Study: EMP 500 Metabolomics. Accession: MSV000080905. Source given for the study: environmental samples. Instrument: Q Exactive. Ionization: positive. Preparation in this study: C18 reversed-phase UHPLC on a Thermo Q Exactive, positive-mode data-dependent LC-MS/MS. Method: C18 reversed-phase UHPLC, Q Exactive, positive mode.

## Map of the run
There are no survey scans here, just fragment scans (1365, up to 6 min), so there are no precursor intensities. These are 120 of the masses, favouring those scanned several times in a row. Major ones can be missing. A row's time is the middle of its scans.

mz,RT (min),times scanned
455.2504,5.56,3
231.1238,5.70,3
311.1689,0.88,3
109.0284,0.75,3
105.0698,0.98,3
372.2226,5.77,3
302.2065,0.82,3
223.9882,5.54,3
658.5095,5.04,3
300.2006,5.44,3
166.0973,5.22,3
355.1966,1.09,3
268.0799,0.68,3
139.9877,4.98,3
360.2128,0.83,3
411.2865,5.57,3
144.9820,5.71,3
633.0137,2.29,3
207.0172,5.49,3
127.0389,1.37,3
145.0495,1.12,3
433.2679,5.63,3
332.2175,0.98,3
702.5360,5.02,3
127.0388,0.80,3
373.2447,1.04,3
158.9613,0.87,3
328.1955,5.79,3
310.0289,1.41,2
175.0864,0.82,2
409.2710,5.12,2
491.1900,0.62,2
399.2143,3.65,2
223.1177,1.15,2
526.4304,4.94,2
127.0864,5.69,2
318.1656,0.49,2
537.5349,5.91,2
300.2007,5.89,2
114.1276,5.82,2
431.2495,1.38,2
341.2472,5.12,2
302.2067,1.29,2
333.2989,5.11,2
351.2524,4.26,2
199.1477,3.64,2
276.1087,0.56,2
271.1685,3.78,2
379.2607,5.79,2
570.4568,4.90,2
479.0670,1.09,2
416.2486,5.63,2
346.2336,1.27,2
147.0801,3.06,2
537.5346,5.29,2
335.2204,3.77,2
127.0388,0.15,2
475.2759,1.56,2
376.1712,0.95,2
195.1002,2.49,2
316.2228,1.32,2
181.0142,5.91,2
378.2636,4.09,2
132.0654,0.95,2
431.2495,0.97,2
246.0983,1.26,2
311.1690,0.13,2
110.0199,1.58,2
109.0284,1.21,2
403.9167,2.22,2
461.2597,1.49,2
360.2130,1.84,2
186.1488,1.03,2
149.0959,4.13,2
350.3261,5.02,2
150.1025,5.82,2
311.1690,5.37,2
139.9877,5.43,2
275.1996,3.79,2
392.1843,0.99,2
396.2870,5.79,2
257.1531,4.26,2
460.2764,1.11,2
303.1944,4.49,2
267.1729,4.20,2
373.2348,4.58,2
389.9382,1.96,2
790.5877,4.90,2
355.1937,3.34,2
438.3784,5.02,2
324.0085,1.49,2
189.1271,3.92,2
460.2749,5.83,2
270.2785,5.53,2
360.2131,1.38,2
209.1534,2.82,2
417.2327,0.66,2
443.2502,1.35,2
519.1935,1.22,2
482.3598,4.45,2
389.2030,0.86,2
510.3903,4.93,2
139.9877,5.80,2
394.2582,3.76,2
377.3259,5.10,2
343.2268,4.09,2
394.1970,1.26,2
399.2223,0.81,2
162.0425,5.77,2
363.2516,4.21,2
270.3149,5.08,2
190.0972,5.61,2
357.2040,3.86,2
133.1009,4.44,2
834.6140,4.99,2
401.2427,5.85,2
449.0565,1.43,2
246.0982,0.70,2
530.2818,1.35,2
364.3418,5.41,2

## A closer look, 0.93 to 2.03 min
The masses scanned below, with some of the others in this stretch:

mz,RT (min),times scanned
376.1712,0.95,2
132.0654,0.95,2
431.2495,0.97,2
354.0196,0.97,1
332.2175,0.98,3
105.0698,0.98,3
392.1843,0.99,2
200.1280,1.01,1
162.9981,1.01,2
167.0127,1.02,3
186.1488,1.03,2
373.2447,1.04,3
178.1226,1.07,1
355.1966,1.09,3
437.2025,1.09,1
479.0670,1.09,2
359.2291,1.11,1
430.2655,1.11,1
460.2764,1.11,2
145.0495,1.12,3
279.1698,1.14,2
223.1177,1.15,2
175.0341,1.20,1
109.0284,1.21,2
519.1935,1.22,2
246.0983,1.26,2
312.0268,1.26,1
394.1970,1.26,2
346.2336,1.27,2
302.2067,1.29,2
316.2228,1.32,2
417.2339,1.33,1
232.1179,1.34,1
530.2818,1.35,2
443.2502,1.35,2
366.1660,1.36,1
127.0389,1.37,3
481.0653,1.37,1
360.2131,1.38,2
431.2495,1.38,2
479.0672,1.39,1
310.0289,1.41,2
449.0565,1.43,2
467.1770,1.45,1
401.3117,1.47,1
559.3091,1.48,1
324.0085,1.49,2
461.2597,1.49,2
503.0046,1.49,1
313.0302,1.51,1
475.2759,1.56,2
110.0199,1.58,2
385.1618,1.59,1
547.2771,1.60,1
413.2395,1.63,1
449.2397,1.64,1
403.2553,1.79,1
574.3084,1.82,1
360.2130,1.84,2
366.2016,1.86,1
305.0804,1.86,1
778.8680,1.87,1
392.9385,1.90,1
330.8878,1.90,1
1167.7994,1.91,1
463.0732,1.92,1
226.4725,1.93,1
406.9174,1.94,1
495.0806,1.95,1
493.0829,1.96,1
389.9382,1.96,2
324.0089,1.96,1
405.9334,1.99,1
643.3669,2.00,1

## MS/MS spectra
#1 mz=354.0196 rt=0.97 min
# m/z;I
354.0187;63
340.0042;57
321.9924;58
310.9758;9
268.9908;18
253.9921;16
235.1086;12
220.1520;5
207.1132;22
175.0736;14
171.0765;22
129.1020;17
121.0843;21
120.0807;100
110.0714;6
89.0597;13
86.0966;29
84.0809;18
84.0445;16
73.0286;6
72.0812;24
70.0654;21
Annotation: Fragments with one fitting formula: 120.0807 C8H10N+, 89.0597 C4H9O2+, 86.0966 C5H12N+, 84.0809 C5H10N+, 84.0445 C4H6NO+, 73.0286 C3H5O2+, 72.0812 C4H10N+, 70.0654 C4H8N+. Often a marker: 120.0807 (phenylalanine immonium), 86.0966 (leucine or isoleucine immonium), 84.0809 (lysine or pipecolate immonium); isomers are possible.

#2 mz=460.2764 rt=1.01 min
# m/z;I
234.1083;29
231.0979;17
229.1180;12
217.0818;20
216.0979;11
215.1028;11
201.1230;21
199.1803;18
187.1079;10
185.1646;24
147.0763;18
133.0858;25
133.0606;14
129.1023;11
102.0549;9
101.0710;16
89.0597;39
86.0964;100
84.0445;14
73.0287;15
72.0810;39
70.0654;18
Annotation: Fragments with one fitting formula: 147.0763 C5H11N2O3+, 102.0549 C4H8NO2+, 101.0710 C4H9N2O+, 89.0597 C4H9O2+, 86.0964 C5H12N+, 84.0445 C4H6NO+, 73.0287 C3H5O2+, 72.0810 C4H10N+, 70.0654 C4H8N+. Often a marker: 89.0597 (polyethylene glycol unit), 86.0964 (leucine or isoleucine immonium), 70.0654 (proline immonium); isomers are possible.

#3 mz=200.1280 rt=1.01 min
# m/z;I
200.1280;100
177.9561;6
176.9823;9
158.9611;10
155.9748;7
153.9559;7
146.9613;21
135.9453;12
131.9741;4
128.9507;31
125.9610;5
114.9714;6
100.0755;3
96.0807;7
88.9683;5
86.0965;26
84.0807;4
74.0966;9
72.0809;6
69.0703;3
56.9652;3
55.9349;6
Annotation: The ion is C10H18NO3+. This ion alone may not settle the call.

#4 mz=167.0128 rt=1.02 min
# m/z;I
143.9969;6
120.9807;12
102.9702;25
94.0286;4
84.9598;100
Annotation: Reads as inorganic or metal-containing ion.

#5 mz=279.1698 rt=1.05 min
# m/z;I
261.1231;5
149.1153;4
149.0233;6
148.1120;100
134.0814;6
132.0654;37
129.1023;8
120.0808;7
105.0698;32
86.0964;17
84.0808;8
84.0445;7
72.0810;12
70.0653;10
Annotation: Ion formula probably C15H23N2O3+.
Peaks:
70.0653: C4H8N+
72.0810: C4H10N+
84.0445: C4H6NO+ (loss of C11H17NO2)
84.0808: C5H10N+ (loss of C10H13NO3)
86.0964: C5H12N+ (loss of C10H11NO3)
105.0698: C8H9+ (loss of C7H14N2O3)
120.0808: C8H10N+ (loss of C7H13NO3)
129.1023: C6H13N2O+ (loss of C9H10O2)
132.0654: C5H10NO3+ (loss of C10H13N)
134.0814: C5H12NO3+ (loss of C10H11N)
148.1120: C10H14N+ (loss of C5H9NO3)
149.0233: C8H5O3+ (loss of C7H18N2)

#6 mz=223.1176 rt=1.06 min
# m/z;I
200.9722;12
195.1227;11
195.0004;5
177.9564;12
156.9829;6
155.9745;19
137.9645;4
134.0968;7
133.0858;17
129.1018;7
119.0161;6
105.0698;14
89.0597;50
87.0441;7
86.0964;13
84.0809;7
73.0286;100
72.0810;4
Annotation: Precursor loses CO to 195.1227. Fragments with one fitting formula: 89.0597 C4H9O2+, 87.0441 C4H7O2+, 86.0964 C5H12N+, 84.0809 C5H10N+, 73.0286 C3H5O2+. Often a marker: 89.0597 (polyethylene glycol unit); isomers are possible. Tentative formulas, best first: C10H15N4O2+, score 0.12.

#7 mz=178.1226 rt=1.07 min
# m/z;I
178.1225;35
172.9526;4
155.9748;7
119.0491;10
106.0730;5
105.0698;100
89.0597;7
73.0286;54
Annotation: Ion formula probably C11H16NO+. Class: Benzene and substituted derivatives.
Peaks:
105.0698: C8H9+ (loss of C3H7NO)
119.0491: C8H7O+ (loss of C3H9N)
178.1225: precursor

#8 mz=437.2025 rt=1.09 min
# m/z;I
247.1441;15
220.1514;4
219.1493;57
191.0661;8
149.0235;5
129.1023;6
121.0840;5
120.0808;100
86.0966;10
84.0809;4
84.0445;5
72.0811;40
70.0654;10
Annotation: C20H29N4O7+; most likely C20H28N4O7 as [M+H]+. No structure assigned.
Peaks:
70.0654: C4H8N+
72.0811: C4H10N+
84.0445: C4H6NO+
84.0809: C5H10N+
86.0966: C5H12N+
120.0808: C8H10N+
129.1023: C6H13N2O+
149.0235: C8H5O3+
191.0661: C6H11N2O5+
219.1493: C13H19N2O+
247.1441: C14H19N2O2+ (loss of C6H10N2O5)
Ranked candidates for C20H28N4O7 [M+H]+:
CC(C)C(NC(=O)C(N)Cc1ccccc1)C(=O)NC(CC(=O)O)C(=O)NCC(=O)O (in silico) (5%)
CC(C)C(NC(=O)C(N)Cc1ccccc1)C(=O)NCC(=O)NC(CC(=O)O)C(=O)O (in silico) (5%)
other (90%)

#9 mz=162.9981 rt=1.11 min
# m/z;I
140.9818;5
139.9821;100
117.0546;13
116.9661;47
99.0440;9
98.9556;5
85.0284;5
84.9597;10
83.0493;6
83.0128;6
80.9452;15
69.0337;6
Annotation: Reads as inorganic or metal-containing ion. A better scan would help confirm this.

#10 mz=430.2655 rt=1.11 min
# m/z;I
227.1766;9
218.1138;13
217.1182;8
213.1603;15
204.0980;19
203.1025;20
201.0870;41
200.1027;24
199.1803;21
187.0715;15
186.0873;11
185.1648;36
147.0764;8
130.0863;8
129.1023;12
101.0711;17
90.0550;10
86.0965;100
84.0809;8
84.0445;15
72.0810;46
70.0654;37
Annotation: Ion formula probably C19H36N5O6+.
Peaks:
70.0654: C4H8N+
72.0810: C4H10N+
84.0445: C4H6NO+
84.0809: C5H10N+
86.0965: C5H12N+
90.0550: C3H8NO2+
101.0711: C4H9N2O+
129.1023: C6H13N2O+
130.0863: C6H12NO2+
147.0764: C5H11N2O3+
185.1648: C10H21N2O+
186.0873: C7H12N3O3+
187.0715: C7H11N2O4+
199.1803: C11H23N2O+
200.1027: C8H14N3O3+
201.0870: C8H13N2O4+
203.1025: C8H15N2O4+
204.0980: C7H14N3O4+
213.1603: C11H21N2O2+
217.1182: C9H17N2O4+
218.1138: C8H16N3O4+
227.1766: C12H23N2O2+

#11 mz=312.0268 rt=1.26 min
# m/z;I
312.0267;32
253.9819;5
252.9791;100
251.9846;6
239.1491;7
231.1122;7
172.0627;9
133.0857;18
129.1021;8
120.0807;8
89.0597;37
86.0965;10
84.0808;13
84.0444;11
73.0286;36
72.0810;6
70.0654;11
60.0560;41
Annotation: Fragments with one fitting formula: 120.0807 C8H10N+, 89.0597 C4H9O2+, 86.0965 C5H12N+, 84.0808 C5H10N+, 84.0444 C4H6NO+, 73.0286 C3H5O2+, 72.0810 C4H10N+, 70.0654 C4H8N+. Often a marker: 89.0597 (polyethylene glycol unit); isomers are possible.

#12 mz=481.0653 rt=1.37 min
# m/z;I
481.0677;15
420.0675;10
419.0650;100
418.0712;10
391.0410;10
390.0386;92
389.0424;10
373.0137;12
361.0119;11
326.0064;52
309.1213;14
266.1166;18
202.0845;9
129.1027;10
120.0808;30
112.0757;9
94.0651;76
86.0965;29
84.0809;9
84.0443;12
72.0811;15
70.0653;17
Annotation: Fragments with one fitting formula: 129.1027 C6H13N2O+, 120.0808 C8H10N+, 94.0651 C6H8N+, 86.0965 C5H12N+, 84.0809 C5H10N+, 84.0443 C4H6NO+, 72.0811 C4H10N+, 70.0653 C4H8N+. Often a marker: 120.0808 (phenylalanine immonium), 86.0965 (leucine or isoleucine immonium), 70.0653 (proline immonium); isomers are possible.

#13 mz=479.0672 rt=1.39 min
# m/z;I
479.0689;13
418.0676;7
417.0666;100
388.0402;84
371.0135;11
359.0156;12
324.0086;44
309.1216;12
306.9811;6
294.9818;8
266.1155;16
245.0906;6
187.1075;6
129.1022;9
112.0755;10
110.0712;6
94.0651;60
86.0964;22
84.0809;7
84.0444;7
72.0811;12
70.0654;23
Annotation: Fragments with one fitting formula: 94.0651 C6H8N+, 86.0964 C5H12N+, 84.0809 C5H10N+, 84.0444 C4H6NO+, 72.0811 C4H10N+, 70.0654 C4H8N+. Often a marker: 86.0964 (leucine or isoleucine immonium), 70.0654 (proline immonium); isomers are possible.

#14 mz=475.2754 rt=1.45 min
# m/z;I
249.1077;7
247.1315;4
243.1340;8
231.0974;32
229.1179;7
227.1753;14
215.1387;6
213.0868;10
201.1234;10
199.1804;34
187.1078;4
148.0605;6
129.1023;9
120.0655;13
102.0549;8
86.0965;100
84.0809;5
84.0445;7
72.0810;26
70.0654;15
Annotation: Tentatively CCC(C)C(N)C(=O)NC(CC(C)C)C(=O)NC(C(=O)NC(CCC(=O)O)C(=O)O)C(C)O or a related isomer (C21H38N4O8, [M+H]+).
Peaks:
70.0654: C4H8N+
72.0810: C4H10N+
84.0445: C4H6NO+
84.0809: C5H10N+
86.0965: C5H12N+
102.0549: C4H8NO2+
120.0655: C4H10NO3+
129.1023: C6H13N2O+
148.0605: C5H10NO4+
187.1078: C8H15N2O3+
199.1804: C11H23N2O+
201.1234: C9H17N2O3+
213.0868: C9H13N2O4+
215.1387: C10H19N2O3+
227.1753: C12H23N2O2+
229.1179: C10H17N2O4+
231.0974: C9H15N2O5+
243.1340: C11H19N2O4+
249.1077: C9H17N2O6+

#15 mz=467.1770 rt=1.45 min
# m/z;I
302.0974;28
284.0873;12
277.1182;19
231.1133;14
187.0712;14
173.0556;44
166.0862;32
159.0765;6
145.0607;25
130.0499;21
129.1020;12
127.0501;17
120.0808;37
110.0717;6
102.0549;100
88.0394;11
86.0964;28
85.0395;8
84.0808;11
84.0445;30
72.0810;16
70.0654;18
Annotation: C20H27N4O9+; most likely C20H26N4O9 as [M+H]+. No structure assigned.
Peaks:
70.0654: C4H8N+
72.0810: C4H10N+
84.0445: C4H6NO+
84.0808: C5H10N+
85.0395: C3H5N2O+
86.0964: C5H12N+
88.0394: C3H6NO2+
102.0549: C4H8NO2+
110.0717: C5H8N3+
120.0808: C8H10N+
127.0501: C5H7N2O2+
129.1020: C6H13N2O+
130.0499: C5H8NO3+
145.0607: C5H9N2O3+
159.0765: C6H11N2O3+
166.0862: C9H12NO2+
173.0556: C6H9N2O4+
187.0712: C7H11N2O4+
231.1133: C13H15N2O2+
277.1182: C14H17N2O4+ (loss of C6H10N2O5)
284.0873: C11H14N3O6+ (loss of C9H13NO3)
302.0974: C11H16N3O7+ (loss of C9H11NO2)

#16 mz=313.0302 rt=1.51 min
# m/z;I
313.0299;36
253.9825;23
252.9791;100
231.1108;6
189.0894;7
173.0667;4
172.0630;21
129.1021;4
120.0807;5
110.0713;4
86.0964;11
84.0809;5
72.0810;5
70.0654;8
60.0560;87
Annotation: Fragments with one fitting formula: 86.0964 C5H12N+, 70.0654 C4H8N+.

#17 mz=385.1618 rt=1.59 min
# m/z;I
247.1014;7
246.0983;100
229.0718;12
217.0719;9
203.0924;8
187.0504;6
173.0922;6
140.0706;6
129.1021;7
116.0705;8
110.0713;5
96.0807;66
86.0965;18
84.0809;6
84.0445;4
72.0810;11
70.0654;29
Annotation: Ion formula probably C17H25N2O8+. This spectrum alone may not be enough to confirm it.
Peaks:
70.0654: C4H8N+
72.0810: C4H10N+
84.0445: C4H6NO+
84.0809: C5H10N+
86.0965: C5H12N+
96.0807: C6H10N+
116.0705: C5H10NO2+
129.1021: C6H13N2O+
140.0706: C7H10NO2+
173.0922: C7H13N2O3+
187.0504: C10H7N2O2+
203.0924: C9H15O5+ (loss of C8H10N2O3)
217.0719: C9H13O6+ (loss of C8H12N2O2)
229.0718: C10H13O6+ (loss of C7H12N2O2)
246.0983: C10H16NO6+ (loss of C7H9NO2)

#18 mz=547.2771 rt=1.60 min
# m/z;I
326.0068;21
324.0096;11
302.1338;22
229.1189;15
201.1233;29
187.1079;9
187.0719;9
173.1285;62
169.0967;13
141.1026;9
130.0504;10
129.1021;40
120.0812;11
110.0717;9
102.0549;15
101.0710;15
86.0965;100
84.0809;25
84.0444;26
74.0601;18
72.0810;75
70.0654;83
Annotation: Fragments with one fitting formula: 141.1026 C7H13N2O+, 130.0504 C5H8NO3+, 120.0812 C8H10N+, 102.0549 C4H8NO2+, 101.0710 C4H9N2O+, 86.0965 C5H12N+, 84.0809 C5H10N+, 84.0444 C4H6NO+, 74.0601 C3H8NO+, 72.0810 C4H10N+, 70.0654 C4H8N+. Often a marker: 86.0965 (leucine or isoleucine immonium), 84.0809 (lysine or pipecolate immonium), 84.0444 (glutamate or glutamine fragment); isomers are possible.

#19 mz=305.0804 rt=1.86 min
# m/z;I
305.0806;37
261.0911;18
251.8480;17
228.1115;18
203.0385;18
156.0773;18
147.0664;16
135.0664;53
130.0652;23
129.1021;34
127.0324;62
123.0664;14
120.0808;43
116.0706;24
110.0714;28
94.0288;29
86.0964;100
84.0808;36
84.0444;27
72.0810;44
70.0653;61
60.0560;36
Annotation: Precursor loses CO2 to 261.0911. Fragments with one fitting formula: 130.0652 C9H8N+, 120.0808 C8H10N+, 116.0706 C5H10NO2+, 86.0964 C5H12N+, 84.0808 C5H10N+, 84.0444 C4H6NO+, 72.0810 C4H10N+, 70.0653 C4H8N+. Often a marker: 130.0652 (indole methylene), 120.0808 (phenylalanine immonium), 86.0964 (leucine or isoleucine immonium); isomers are possible.

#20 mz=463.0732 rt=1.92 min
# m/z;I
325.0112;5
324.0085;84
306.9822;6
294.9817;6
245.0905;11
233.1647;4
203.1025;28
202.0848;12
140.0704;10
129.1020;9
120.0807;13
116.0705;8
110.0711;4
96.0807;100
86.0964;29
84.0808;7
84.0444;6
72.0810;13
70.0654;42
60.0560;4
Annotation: Fragments with one fitting formula: 120.0807 C8H10N+, 116.0705 C5H10NO2+, 96.0807 C6H10N+, 86.0964 C5H12N+, 84.0808 C5H10N+, 84.0444 C4H6NO+, 72.0810 C4H10N+, 70.0654 C4H8N+. Often a marker: 86.0964 (leucine or isoleucine immonium), 70.0654 (proline immonium); isomers are possible. Tentative formulas, best first: C19H19N4O6S2+, score 0.19.

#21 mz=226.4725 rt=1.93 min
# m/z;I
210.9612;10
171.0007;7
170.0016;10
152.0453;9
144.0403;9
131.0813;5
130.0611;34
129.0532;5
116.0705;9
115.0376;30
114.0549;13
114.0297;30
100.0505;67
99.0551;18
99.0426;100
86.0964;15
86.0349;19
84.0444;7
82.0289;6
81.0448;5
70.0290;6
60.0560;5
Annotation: Unassigned.

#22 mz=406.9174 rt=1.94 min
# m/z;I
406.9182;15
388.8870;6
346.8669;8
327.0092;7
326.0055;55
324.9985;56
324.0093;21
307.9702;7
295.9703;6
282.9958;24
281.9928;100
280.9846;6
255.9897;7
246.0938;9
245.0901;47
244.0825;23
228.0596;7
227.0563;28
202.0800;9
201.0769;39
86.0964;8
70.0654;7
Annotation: Fragments with one fitting formula: 86.0964 C5H12N+, 70.0654 C4H8N+.

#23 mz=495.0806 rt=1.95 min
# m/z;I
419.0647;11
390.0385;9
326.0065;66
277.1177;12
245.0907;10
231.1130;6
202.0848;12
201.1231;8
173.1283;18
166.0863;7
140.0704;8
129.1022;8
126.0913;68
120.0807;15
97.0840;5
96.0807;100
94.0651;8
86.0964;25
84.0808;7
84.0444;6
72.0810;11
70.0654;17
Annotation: Fragments with one fitting formula: 120.0807 C8H10N+, 96.0807 C6H10N+, 94.0651 C6H8N+, 86.0964 C5H12N+, 84.0808 C5H10N+, 84.0444 C4H6NO+, 72.0810 C4H10N+, 70.0654 C4H8N+. Often a marker: 120.0807 (phenylalanine immonium), 86.0964 (leucine or isoleucine immonium), 70.0654 (proline immonium); isomers are possible.

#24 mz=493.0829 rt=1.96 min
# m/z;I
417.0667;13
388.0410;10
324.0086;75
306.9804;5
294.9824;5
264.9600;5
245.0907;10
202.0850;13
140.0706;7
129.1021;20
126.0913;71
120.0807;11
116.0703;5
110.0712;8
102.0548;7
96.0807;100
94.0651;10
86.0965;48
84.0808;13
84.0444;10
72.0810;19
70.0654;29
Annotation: Fragments with one fitting formula: 120.0807 C8H10N+, 102.0548 C4H8NO2+, 96.0807 C6H10N+, 94.0651 C6H8N+, 86.0965 C5H12N+, 84.0808 C5H10N+, 84.0444 C4H6NO+, 72.0810 C4H10N+, 70.0654 C4H8N+. Often a marker: 86.0965 (leucine or isoleucine immonium), 70.0654 (proline immonium); isomers are possible.

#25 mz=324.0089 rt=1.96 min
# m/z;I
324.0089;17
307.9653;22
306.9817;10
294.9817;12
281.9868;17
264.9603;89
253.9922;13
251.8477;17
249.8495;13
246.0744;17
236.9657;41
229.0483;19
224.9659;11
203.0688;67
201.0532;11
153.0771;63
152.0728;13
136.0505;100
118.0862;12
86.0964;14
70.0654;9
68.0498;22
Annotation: C11H11BrN5O2+; most likely C11H10BrN5O2 as [M+H]+. No structure assigned.
Peaks:
68.0498: C4H6N+
70.0654: C4H8N+
136.0505: C6H6N3O+ (loss of C5H5BrN2O)
153.0771: C6H9N4O+ (loss of C5H2BrNO)
201.0532: C10H7N3O2+•
203.0688: C10H9N3O2+•
224.9659: C8H6BrN2O+ (loss of C3H5N3O)
236.9657: C9H6BrN2O+ (loss of C2H5N3O)
253.9922: C9H9BrN3O+ (loss of C2H2N2O)
264.9603: C10H6BrN2O2+ (loss of CH5N3)
281.9868: C10H9BrN3O2+ (loss of CH2N2)
294.9817: C10H8BrN4O2+ (loss of CH3N)
306.9817: C11H8BrN4O2+ (loss of NH3)
324.0089: precursor

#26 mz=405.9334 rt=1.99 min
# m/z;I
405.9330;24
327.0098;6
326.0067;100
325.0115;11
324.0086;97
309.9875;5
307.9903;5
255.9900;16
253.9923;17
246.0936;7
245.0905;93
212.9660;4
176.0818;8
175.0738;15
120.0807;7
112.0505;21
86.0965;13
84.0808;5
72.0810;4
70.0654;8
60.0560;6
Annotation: Fragments with one fitting formula: 120.0807 C8H10N+, 86.0965 C5H12N+, 70.0654 C4H8N+.

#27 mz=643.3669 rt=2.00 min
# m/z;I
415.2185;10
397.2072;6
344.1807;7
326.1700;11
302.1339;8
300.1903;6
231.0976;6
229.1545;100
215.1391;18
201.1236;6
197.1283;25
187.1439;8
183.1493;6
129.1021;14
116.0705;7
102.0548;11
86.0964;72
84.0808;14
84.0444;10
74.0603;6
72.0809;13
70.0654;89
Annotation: C29H51N6O10+; most likely C29H50N6O10 as [M+H]+. No structure assigned.
Peaks:
70.0654: C4H8N+
72.0809: C4H10N+
74.0603: C3H8NO+
84.0444: C4H6NO+
84.0808: C5H10N+
86.0964: C5H12N+
102.0548: C4H8NO2+
116.0705: C5H10NO2+
129.1021: C6H13N2O+
183.1493: C10H19N2O+
187.1439: C9H19N2O2+
197.1283: C10H17N2O2+
201.1236: C9H17N2O3+
215.1391: C10H19N2O3+
229.1545: C11H21N2O3+
302.1339: C12H20N3O6+
326.1700: C15H24N3O5+
344.1807: C15H26N3O6+
415.2185: C18H31N4O7+

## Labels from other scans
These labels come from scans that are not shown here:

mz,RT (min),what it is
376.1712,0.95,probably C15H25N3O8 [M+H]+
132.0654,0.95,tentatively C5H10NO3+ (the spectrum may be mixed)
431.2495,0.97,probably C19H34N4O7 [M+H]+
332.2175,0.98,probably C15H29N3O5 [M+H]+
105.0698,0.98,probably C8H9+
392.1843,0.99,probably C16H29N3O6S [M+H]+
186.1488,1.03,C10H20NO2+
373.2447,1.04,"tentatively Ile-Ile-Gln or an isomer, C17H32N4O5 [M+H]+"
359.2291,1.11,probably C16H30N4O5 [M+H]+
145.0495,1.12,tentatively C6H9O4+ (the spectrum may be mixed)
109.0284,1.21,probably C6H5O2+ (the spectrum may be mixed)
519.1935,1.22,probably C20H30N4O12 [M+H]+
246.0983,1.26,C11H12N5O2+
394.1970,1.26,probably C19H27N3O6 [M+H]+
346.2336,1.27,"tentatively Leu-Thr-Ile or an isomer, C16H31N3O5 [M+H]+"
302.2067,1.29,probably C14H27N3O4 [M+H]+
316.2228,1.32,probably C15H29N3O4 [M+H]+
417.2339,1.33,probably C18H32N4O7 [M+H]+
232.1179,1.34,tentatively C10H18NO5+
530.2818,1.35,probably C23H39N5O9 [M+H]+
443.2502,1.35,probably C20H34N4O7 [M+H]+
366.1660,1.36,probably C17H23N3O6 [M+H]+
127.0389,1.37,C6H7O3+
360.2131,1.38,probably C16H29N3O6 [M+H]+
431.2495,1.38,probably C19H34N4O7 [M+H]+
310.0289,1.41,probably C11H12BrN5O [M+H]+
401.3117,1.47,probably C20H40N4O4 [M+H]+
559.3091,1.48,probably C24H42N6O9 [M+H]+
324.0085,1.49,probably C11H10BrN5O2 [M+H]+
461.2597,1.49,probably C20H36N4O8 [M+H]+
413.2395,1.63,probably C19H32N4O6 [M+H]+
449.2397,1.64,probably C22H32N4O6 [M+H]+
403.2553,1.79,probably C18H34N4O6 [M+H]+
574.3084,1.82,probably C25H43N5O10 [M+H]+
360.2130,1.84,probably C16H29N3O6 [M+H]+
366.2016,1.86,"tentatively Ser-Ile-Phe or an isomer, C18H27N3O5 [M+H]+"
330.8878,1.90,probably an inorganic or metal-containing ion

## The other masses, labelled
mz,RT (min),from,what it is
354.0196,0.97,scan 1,unknown
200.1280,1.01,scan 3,probably C10H18NO3+
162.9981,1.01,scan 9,probably an inorganic or metal-containing ion
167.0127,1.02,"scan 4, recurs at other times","probably an inorganic or metal-containing ion (perhaps background, or a peak's tail)"
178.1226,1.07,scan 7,tentatively C11H16NO+
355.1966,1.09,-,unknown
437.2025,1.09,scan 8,probably C20H28N4O7 [M+H]+
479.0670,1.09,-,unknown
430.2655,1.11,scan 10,tentatively C19H36N5O6+
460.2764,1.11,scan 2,unknown
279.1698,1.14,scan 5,tentatively C15H23N2O3+
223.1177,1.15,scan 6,unknown
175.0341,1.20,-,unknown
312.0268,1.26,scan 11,unknown
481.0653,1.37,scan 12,unknown
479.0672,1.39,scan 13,unknown
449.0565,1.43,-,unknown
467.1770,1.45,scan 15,probably C20H26N4O9 [M+H]+
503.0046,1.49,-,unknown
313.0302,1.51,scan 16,unknown
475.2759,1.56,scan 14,"tentatively CCC(C)C(N)C(=O)NC(CC(C)C)C(=O)NC(C(=O)NC(CCC(=O)O)C(=O)O)C(C)O or an isomer, C21H38N4O8 [M+H]+"
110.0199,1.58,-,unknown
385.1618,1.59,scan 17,tentatively C17H25N2O8+
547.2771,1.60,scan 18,unknown
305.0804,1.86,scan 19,unknown
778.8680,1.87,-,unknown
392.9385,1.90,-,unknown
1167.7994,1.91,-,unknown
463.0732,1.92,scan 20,unknown
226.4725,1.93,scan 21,unknown
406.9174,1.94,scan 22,unknown
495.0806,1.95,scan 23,unknown
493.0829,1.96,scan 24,unknown
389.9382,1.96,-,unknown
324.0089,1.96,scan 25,probably C11H10BrN5O2 [M+H]+
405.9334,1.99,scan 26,unknown
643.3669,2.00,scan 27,probably C29H50N6O10 [M+H]+